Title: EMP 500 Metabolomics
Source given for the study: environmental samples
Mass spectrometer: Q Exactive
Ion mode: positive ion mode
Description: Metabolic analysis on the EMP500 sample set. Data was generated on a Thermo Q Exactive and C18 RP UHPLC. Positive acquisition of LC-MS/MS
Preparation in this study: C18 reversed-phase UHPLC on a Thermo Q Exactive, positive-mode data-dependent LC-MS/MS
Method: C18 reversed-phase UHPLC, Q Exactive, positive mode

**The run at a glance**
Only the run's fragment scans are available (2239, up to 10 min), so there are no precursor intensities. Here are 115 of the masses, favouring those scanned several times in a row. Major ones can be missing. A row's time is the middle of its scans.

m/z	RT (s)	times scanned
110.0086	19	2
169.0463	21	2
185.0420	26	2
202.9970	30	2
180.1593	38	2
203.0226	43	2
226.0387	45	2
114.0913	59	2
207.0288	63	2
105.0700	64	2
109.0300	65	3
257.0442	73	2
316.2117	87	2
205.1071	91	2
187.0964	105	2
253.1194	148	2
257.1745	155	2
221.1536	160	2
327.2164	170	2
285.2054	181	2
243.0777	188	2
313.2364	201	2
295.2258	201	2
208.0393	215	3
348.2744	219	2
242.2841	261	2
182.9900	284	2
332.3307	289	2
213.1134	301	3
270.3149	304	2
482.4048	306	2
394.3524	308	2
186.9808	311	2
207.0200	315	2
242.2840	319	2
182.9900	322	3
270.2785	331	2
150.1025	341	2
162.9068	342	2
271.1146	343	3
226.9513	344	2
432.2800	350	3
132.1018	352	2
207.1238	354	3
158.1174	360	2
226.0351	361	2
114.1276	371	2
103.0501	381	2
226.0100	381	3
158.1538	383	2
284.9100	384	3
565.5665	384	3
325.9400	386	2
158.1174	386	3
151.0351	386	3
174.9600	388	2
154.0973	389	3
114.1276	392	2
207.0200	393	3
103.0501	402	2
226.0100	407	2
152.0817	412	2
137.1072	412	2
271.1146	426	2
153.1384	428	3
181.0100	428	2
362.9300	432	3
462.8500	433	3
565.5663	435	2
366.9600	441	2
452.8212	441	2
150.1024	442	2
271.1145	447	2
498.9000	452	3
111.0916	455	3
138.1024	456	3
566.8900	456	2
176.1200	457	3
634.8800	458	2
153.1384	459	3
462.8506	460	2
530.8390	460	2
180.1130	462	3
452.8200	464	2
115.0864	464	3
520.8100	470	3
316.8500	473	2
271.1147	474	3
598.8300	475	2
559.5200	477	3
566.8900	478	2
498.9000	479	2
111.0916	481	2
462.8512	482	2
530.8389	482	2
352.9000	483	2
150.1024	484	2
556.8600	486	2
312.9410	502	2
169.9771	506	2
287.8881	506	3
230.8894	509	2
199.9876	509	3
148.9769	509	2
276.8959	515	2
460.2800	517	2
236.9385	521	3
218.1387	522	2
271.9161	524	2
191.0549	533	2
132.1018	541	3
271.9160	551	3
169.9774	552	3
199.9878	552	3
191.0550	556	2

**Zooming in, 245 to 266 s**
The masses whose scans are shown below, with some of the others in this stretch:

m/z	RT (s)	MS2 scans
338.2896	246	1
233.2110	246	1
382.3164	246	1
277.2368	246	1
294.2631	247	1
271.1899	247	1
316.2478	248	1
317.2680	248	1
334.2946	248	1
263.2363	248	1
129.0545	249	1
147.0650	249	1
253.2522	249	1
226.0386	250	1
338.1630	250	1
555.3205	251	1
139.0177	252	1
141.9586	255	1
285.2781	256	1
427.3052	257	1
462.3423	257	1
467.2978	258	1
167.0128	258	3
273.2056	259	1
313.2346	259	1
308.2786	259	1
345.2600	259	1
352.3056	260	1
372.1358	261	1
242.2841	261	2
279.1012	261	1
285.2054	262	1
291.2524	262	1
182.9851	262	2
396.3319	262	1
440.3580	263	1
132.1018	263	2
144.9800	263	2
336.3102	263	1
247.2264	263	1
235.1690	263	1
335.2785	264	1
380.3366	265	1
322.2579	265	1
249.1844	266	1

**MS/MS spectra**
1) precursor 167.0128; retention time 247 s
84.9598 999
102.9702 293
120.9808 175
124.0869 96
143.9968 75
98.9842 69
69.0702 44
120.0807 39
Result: Likely inorganic or metal-containing ion. Confidence 0.80.

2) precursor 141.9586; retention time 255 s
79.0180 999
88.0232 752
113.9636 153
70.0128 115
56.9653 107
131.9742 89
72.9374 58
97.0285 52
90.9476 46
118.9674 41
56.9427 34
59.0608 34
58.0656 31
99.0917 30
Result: Likely inorganic or metal-containing ion. A better scan would help confirm this. Confidence 0.78.

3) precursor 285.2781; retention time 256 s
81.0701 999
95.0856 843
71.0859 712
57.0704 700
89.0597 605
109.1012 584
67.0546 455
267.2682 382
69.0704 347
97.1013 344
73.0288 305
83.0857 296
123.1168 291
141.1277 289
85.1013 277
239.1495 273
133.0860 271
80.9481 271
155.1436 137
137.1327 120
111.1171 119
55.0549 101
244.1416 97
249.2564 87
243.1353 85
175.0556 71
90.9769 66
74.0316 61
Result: Ion formula C18H37O2+; adduct and structure open. Confidence 1.00.
Peak assignments:
  55.0549 C4H7+
  57.0704 C4H9+
  67.0546 C5H7+
  69.0704 C5H9+
  71.0859 C5H11+
  73.0288 C3H5O2+
  81.0701 C6H9+
  83.0857 C6H11+
  85.1013 C6H13+
  95.0856 C7H11+
  97.1013 C7H13+ (C11H24O2 lost)
  109.1012 C8H13+
  111.1171 C8H15+ (C10H22O2 lost)
  123.1168 C9H15+
  137.1327 C10H17+
  141.1277 C9H17O+ (C9H20O lost)
  155.1436 C10H19O+ (C8H18O lost)
  249.2564 C18H33+ (2 H2O lost)
  267.2682 C18H35O+ (H2O lost)

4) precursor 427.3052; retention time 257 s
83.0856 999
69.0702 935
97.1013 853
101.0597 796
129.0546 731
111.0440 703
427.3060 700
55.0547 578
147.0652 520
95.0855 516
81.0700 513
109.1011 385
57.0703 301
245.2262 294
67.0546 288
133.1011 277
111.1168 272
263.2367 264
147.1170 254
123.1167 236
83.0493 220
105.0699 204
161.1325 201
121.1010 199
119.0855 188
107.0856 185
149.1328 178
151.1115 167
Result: Best ion formula, uncertain: C24H43O6+. Confidence 0.79.
Peak assignments:
  55.0547 C4H7+
  57.0703 C4H9+
  67.0546 C5H7+
  69.0702 C5H9+
  81.0700 C6H9+
  83.0493 C5H7O+
  83.0856 C6H11+
  95.0855 C7H11+
  97.1013 C7H13+
  101.0597 C5H9O2+
  105.0699 C8H9+
  107.0856 C8H11+
  109.1011 C8H13+
  111.0440 C6H7O2+
  111.1168 C8H15+
  119.0855 C9H11+
  121.1010 C9H13+
  123.1167 C9H15+
  129.0546 C6H9O3+
  133.1011 C10H13+
  147.0652 C6H11O4+
  147.1170 C11H15+
  149.1328 C11H17+
  151.1115 C10H15O+
  161.1325 C12H17+
  245.2262 C18H29+ (C6H14O6 lost)
  263.2367 C18H31O+ (C6H12O5 lost)
  427.3060 precursor

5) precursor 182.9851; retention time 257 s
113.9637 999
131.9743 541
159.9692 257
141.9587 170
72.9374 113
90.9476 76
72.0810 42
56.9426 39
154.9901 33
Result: Likely inorganic or metal-containing ion. Confidence 0.80.

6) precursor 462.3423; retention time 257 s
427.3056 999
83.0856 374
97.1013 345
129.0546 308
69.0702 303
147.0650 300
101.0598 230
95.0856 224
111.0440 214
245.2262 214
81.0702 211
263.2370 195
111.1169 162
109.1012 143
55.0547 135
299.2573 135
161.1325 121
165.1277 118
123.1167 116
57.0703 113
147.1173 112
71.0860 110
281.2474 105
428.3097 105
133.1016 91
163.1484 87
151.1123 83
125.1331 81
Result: Likely formula C24H44O7 ([M+NH4]+, ion C24H48NO7+). Confidence 0.95. Class: Fatty Acyls.
Peak assignments:
  55.0547 C4H7+
  57.0703 C4H9+
  69.0702 C5H9+
  71.0860 C5H11+
  81.0702 C6H9+
  83.0856 C6H11+
  95.0856 C7H11+
  97.1013 C7H13+
  101.0598 C5H9O2+
  109.1012 C8H13+
  111.0440 C6H7O2+
  111.1169 C8H15+
  123.1167 C9H15+
  125.1331 C9H17+
  129.0546 C6H9O3+
  133.1016 C10H13+
  147.0650 C6H11O4+
  147.1173 C11H15+
  151.1123 C10H15O+
  161.1325 C12H17+
  163.1484 C12H19+
  165.1277 C11H17O+
  245.2262 C18H29+
  281.2474 C18H33O2+ (C6H15NO5 lost)
  299.2573 C18H35O3+ (C6H13NO4 lost)
  427.3056 C24H43O6+ (H2O + NH3 lost)

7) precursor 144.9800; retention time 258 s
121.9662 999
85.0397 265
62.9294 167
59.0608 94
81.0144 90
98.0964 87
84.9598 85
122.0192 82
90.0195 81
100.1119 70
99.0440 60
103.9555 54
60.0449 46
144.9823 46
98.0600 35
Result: No annotation.

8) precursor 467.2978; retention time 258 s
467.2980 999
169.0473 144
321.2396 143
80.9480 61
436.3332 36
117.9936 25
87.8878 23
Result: Elutes with scan 6, and together they fit one molecule, C24H44O7, as [M+NH4]+ there and [M+Na]+ here. The ion is then C24H44NaO7+.
Peak assignments:
  169.0473 C6H10NaO4+
  321.2396 C18H34NaO3+ (C6H10O4 lost)
  467.2980 precursor

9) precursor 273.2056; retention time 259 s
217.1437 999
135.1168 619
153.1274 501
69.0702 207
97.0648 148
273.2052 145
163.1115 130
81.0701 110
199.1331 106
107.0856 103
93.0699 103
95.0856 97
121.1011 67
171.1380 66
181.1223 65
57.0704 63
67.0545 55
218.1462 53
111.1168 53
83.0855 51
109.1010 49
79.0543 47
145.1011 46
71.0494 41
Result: Likely formula C15H28O4 ([M+H]+, ion C15H29O4+). Confidence 1.00. Class: Fatty Acyls.
Peak assignments:
  57.0704 C4H9+
  67.0545 C5H7+
  69.0702 C5H9+
  71.0494 C4H7O+
  79.0543 C6H7+
  81.0701 C6H9+ (C9H20O4 lost)
  83.0855 C6H11+ (C9H18O4 lost)
  93.0699 C7H9+
  95.0856 C7H11+ (C8H18O4 lost)
  97.0648 C6H9O+ (C9H20O3 lost)
  107.0856 C8H11+
  109.1010 C8H13+ (C7H16O4 lost)
  111.1168 C8H15+ (C7H14O4 lost)
  121.1011 C9H13+
  135.1168 C10H15+
  145.1011 C11H13+
  153.1274 C10H17O+ (C5H12O3 lost)
  171.1380 C10H19O2+ (C5H10O2 lost)
  199.1331 C11H19O3+ (C4H10O lost)
  217.1437 C11H21O4+ (C4H8 lost)
  273.2052 precursor

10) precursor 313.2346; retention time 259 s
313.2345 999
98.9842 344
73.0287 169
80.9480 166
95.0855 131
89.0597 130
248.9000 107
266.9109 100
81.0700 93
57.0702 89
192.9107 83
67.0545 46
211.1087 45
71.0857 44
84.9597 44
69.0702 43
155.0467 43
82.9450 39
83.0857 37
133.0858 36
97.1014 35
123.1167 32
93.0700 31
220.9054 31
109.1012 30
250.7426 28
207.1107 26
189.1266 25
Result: Small ions: 109.1012 C8H13+, 97.1014 C7H13+, 95.0855 C7H11+, 93.0700 C7H9+, 89.0597 C4H9O2+, 83.0857 C6H11+, 81.0700 C6H9+, 73.0287 C3H5O2+, 71.0857 C5H11+, 69.0702 C5H9+, 67.0545 C5H7+, 57.0702 C4H9+.

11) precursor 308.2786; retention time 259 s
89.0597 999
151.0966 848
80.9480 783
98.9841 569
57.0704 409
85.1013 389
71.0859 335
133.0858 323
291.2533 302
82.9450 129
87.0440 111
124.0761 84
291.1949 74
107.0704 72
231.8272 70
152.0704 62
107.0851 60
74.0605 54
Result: Best ion formula, uncertain: C16H38NO4+. Confidence 0.77.
Peak assignments:
  57.0704 C4H9+
  71.0859 C5H11+
  85.1013 C6H13+
  87.0440 C4H7O2+
  107.0704 C4H11O3+
  107.0851 C8H11+
  151.0966 C6H15O4+ (C10H23N lost)
  291.2533 C16H35O4+ (NH3 lost)
Structure candidates for C16H34O4 [M+NH4]+, most likely first:
  2-[2-(2-decoxyethoxy)ethoxy]ethanol, CCCCCCCCCCOCCOCCOCCO (0.34)
  2-[2-[2-(8-methylnonoxy)ethoxy]ethoxy]ethanol, CC(C)CCCCCCCOCCOCCOCCO (0.04)
  not listed (0.62)

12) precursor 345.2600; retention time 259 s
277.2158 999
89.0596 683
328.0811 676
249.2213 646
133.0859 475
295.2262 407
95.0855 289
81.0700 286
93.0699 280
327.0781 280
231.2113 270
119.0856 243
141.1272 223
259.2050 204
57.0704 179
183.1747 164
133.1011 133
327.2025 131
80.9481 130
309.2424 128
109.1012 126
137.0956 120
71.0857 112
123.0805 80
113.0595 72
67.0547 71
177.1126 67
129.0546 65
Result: Small ions: 133.1011 C10H13+, 119.0856 C9H11+, 109.1012 C8H13+, 95.0855 C7H11+, 93.0699 C7H9+, 89.0596 C4H9O2+, 81.0700 C6H9+, 71.0857 C5H11+, 67.0547 C5H7+, 57.0704 C4H9+.

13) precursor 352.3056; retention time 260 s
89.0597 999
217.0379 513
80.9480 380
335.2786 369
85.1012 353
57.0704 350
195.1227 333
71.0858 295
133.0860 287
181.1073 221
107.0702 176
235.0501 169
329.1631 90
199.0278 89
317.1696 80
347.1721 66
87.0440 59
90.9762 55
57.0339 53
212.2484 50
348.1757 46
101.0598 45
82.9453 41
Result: [M+NH4]+ of C18H38O5; a weak lead is 2-[2-[2-(2-decoxyethoxy)ethoxy]ethoxy]ethanol, CCCCCCCCCCOCCOCCOCCOCCO or something close to it. Confidence 0.58.
Peak assignments:
  57.0339 C3H5O+
  57.0704 C4H9+
  71.0858 C5H11+
  85.1012 C6H13+
  87.0440 C4H7O2+
  101.0598 C5H9O2+
  107.0702 C4H11O3+
  181.1073 C7H17O5+ (C11H25N lost)
  195.1227 C8H19O5+ (C10H23N lost)
  335.2786 C18H39O5+ (NH3 lost)

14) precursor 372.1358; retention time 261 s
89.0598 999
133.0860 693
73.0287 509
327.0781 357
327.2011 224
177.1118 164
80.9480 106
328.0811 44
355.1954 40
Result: Ranked ion formulas (unconfirmed): C20H23NO4P+, score 0.33. Neutral losses: C2H7N to 327.0781. Small ions: 89.0598 C4H9O2+, 73.0287 C3H5O2+.

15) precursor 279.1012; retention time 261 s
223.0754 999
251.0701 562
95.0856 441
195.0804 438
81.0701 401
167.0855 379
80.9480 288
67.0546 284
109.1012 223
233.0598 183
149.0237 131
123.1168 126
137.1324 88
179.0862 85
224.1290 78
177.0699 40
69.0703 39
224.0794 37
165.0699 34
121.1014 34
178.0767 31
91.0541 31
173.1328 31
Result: Likely formula C18H14O3 ([M+H]+, ion C18H15O3+). Confidence 0.83.
Peak assignments:
  67.0546 C5H7+
  81.0701 C6H9+ (C12H6O3 lost)
  149.0237 C8H5O3+ (C10H10 lost)
  167.0855 C13H11+ (C5H4O3 lost)
  179.0862 C14H11+ (C4H4O3 lost)
  195.0804 C14H11O+ (C4H4O2 lost)
  223.0754 C15H11O2+ (C3H4O lost)
  233.0598 C16H9O2+ (C2H6O lost)
  251.0701 C16H11O3+ (C2H4 lost)
Structure candidates for C18H14O3 [M+H]+, most likely first:
  2-ethoxy-3-phenylnaphthalene-1,4-dione, CCOC1=C(c2ccccc2)C(=O)c2ccccc2C1=O (0.35)
  2-ethoxy-6-phenylnaphthalene-1,4-dione, CCOC1=CC(=O)c2cc(-c3ccccc3)ccc2C1=O (0.05)
  not listed (0.60)

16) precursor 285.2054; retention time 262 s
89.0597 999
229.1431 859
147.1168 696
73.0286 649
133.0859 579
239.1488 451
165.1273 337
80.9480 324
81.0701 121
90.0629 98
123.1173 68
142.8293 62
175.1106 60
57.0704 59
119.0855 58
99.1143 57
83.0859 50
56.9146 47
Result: Best ion formula, uncertain: C16H29O4+. Confidence 0.81.
Peak assignments:
  57.0704 C4H9+
  73.0286 C3H5O2+
  81.0701 C6H9+
  83.0859 C6H11+
  119.0855 C9H11+
  123.1173 C9H15+ (C7H14O4 lost)
  147.1168 C11H15+
  165.1273 C11H17O+ (C5H12O3 lost)
  229.1431 C12H21O4+ (C4H8 lost)

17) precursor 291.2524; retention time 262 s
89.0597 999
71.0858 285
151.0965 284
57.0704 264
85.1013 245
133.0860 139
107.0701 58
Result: Ion formula C16H35O4+; adduct and structure open. Confidence 1.00. Class: Organooxygen compounds.
Peak assignments:
  57.0704 C4H9+
  71.0858 C5H11+
  85.1013 C6H13+
  107.0701 C4H11O3+ (C12H24O lost)
  151.0965 C6H15O4+ (C10H20 lost)

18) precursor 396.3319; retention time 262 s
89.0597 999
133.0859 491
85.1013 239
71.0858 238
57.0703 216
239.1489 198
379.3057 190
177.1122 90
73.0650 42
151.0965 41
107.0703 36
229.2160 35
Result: [M+NH4]+ of C20H42O6; a weak lead is 2-[2-[2-[2-(2-decoxyethoxy)ethoxy]ethoxy]ethoxy]ethanol, CCCCCCCCCCOCCOCCOCCOCCOCCO or something close to it. Confidence 0.53.
Peak assignments:
  57.0703 C4H9+
  71.0858 C5H11+
  73.0650 C4H9O+
  85.1013 C6H13+
  89.0597 C4H9O2+
  133.0859 C6H13O3+
  151.0965 C6H15O4+
  177.1122 C8H17O4+
  239.1489 C10H23O6+ (C10H23N lost)
  379.3057 C20H43O6+ (NH3 lost)

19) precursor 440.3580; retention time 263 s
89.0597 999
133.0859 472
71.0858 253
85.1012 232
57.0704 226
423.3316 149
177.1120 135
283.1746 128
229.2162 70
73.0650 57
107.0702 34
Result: [M+NH4]+ of C22H46O7; a weak lead is CCCCCCCCCCOCCOCCOCCOCCOCCOCCO or something close to it. Confidence 0.64.
Peak assignments:
  57.0704 C4H9+
  71.0858 C5H11+
  73.0650 C4H9O+
  85.1012 C6H13+
  89.0597 C4H9O2+
  133.0859 C6H13O3+
  177.1120 C8H17O4+
  229.2162 C14H29O2+
  283.1746 C12H27O7+ (C10H23N lost)
  423.3316 C22H47O7+ (NH3 lost)

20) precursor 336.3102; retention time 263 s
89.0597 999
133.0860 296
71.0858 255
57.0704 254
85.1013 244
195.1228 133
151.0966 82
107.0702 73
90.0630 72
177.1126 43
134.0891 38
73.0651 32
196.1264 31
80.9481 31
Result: [M+NH4]+ of C18H38O4; probably Triethylene Glycol Monododecyl Ether, CCCCCCCCCCCCOCCOCCOCCO or a near isomer. Confidence 0.75. Class: Organooxygen compounds.
Peak assignments:
  57.0704 C4H9+
  71.0858 C5H11+
  85.1013 C6H13+
  107.0702 C4H11O3+
  151.0966 C6H15O4+ (C12H27N lost)

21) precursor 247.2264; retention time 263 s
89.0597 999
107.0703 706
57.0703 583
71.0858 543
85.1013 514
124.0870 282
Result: [M+H]+ of C14H30O3; a weak lead is 2-(2-decoxyethoxy)ethanol, CCCCCCCCCCOCCOCCO or something close to it. Confidence 0.55.
Peak assignments:
  57.0703 C4H9+ (C10H22O3 lost)
  71.0858 C5H11+ (C9H20O3 lost)
  85.1013 C6H13+ (C8H18O3 lost)
  107.0703 C4H11O3+ (C10H20 lost)

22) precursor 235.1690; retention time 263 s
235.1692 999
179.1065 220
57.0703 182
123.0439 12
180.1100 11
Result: Likely 3,5-Ditert-butyl-4-hydroxybenzaldehyde, CC(C)(C)c1cc(C=O)cc(C(C)(C)C)c1O (C15H22O2, [M+H]+). Confidence 0.88.
Peak assignments:
  57.0703 C4H9+ (piece *C(C)(C)C)
  123.0439 C7H7O2+ (C8H16 lost)
  179.1065 C11H15O2+ (piece *c1cc(C=O)cc(C(C)(C)C)c1O)
  235.1692 precursor
Structure candidates for C15H22O2 [M+H]+, most likely first:
  3,5-Ditert-butyl-4-hydroxybenzaldehyde, CC(C)(C)c1cc(C=O)cc(C(C)(C)C)c1O (0.88)
  3,5-Di-tert-butylsalicylaldehyde, CC(C)(C)c1cc(C=O)c(O)c(C(C)(C)C)c1 (0.06)
  not listed (0.06)

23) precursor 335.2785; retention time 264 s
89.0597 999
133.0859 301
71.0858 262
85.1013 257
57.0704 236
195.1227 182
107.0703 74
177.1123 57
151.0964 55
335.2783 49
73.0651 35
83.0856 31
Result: Appears at about the same time as scan 13, and together they fit one molecule, C18H38O5, as [M+NH4]+ there and [M+H]+ here. [M+H]+ of C18H38O5; a weak lead is 2-[2-[2-(2-decoxyethoxy)ethoxy]ethoxy]ethanol, CCCCCCCCCCOCCOCCOCCOCCO or something close to it. Confidence 0.70. Class: Organooxygen compounds.
Peak assignments:
  57.0704 C4H9+
  71.0858 C5H11+
  85.1013 C6H13+
  107.0703 C4H11O3+
  151.0964 C6H15O4+ (C12H24O lost)
  195.1227 C8H19O5+ (C10H20 lost)
  335.2783 precursor

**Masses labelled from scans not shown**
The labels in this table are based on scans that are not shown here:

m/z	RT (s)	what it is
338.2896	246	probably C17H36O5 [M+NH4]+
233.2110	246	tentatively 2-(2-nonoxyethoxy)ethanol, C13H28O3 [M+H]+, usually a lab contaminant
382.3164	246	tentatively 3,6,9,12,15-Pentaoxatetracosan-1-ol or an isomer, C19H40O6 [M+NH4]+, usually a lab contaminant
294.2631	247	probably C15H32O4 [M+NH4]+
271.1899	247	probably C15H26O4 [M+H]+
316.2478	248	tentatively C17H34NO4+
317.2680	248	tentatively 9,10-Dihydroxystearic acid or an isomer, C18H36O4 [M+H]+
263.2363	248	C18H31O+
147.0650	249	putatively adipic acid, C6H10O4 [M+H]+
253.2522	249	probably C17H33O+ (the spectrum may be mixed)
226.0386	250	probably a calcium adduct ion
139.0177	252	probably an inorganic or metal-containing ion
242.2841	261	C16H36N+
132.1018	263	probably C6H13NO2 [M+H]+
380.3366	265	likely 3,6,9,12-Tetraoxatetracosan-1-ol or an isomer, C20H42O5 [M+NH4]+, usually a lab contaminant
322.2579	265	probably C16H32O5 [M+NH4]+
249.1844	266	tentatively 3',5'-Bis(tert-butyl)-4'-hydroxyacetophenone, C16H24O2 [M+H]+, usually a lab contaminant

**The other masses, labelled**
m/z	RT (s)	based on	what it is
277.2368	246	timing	probably [M+H]+ of the molecule that gives 294.2631 (C15H32O4)
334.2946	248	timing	probably [M+NH4]+ of the molecule that gives 317.2680 (tentatively 9,10-Dihydroxystearic acid or an isomer)
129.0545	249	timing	probably [M+H-H2O]+ of the molecule that gives 147.0650 (putatively adipic acid)
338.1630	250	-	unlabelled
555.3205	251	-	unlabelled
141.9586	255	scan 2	probably an inorganic or metal-containing ion
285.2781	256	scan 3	C18H37O2+
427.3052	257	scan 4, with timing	probably [M+H-H2O]+ of the molecule that gives 462.3423 (C24H44O7)
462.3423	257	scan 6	probably C24H44O7 [M+NH4]+
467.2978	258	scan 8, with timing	probably [M+Na]+ of the molecule that gives 462.3423 (C24H44O7)
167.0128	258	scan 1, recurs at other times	probably an inorganic or metal-containing ion (perhaps background, or a peak's tail)
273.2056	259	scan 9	probably C15H28O4 [M+H]+
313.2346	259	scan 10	unlabelled
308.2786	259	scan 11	tentatively C16H38NO4+
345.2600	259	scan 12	unlabelled
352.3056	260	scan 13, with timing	probably [M+NH4]+ of the molecule that gives 335.2785 (C18H38O5), usually a lab contaminant
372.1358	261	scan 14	unlabelled
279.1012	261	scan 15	probably C18H14O3 [M+H]+
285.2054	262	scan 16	tentatively C16H29O4+
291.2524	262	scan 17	C16H35O4+
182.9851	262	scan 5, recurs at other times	probably an inorganic or metal-containing ion (perhaps background, or a peak's tail)
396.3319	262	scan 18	tentatively 2-[2-[2-[2-(2-decoxyethoxy)ethoxy]ethoxy]ethoxy]ethanol or an isomer, C20H42O6 [M+NH4]+, usually a lab contaminant
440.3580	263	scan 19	tentatively CCCCCCCCCCOCCOCCOCCOCCOCCOCCO or an isomer, C22H46O7 [M+NH4]+, usually a lab contaminant
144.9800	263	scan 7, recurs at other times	unlabelled (perhaps background, or a peak's tail)
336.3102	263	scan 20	likely Triethylene Glycol Monododecyl Ether or an isomer, C18H38O4 [M+NH4]+, usually a lab contaminant
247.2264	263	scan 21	tentatively 2-(2-decoxyethoxy)ethanol or an isomer, C14H30O3 [M+H]+, usually a lab contaminant
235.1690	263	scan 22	likely 3,5-Ditert-butyl-4-hydroxybenzaldehyde, C15H22O2 [M+H]+, usually a lab contaminant
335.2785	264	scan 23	tentatively 2-[2-[2-(2-decoxyethoxy)ethoxy]ethoxy]ethanol or an isomer, C18H38O5 [M+H]+, usually a lab contaminant

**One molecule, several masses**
- At 247 s, 2 masses probably come from one molecule, C15H32O4: 294.2631 [M+NH4]+ and 277.2368 [M+H]+.
- At 248 s, 2 masses probably come from one molecule, tentatively 9,10-Dihydroxystearic acid or an isomer (C18H36O4): 317.2680 [M+H]+ and 334.2946 [M+NH4]+.
- At 249 s, 2 masses probably come from one molecule, putatively adipic acid (C6H10O4): 147.0650 [M+H]+ and 129.0545 [M+H-H2O]+.
- At 257 s, 3 masses probably come from one molecule, C24H44O7: 462.3423 [M+NH4]+, 467.2978 [M+Na]+ and 427.3052 [M+H-H2O]+.
- At 264 s, 2 masses probably come from one molecule, tentatively 2-[2-[2-(2-decoxyethoxy)ethoxy]ethoxy]ethanol or an isomer (C18H38O5), usually a lab contaminant: 335.2785 [M+H]+ and 352.3056 [M+NH4]+.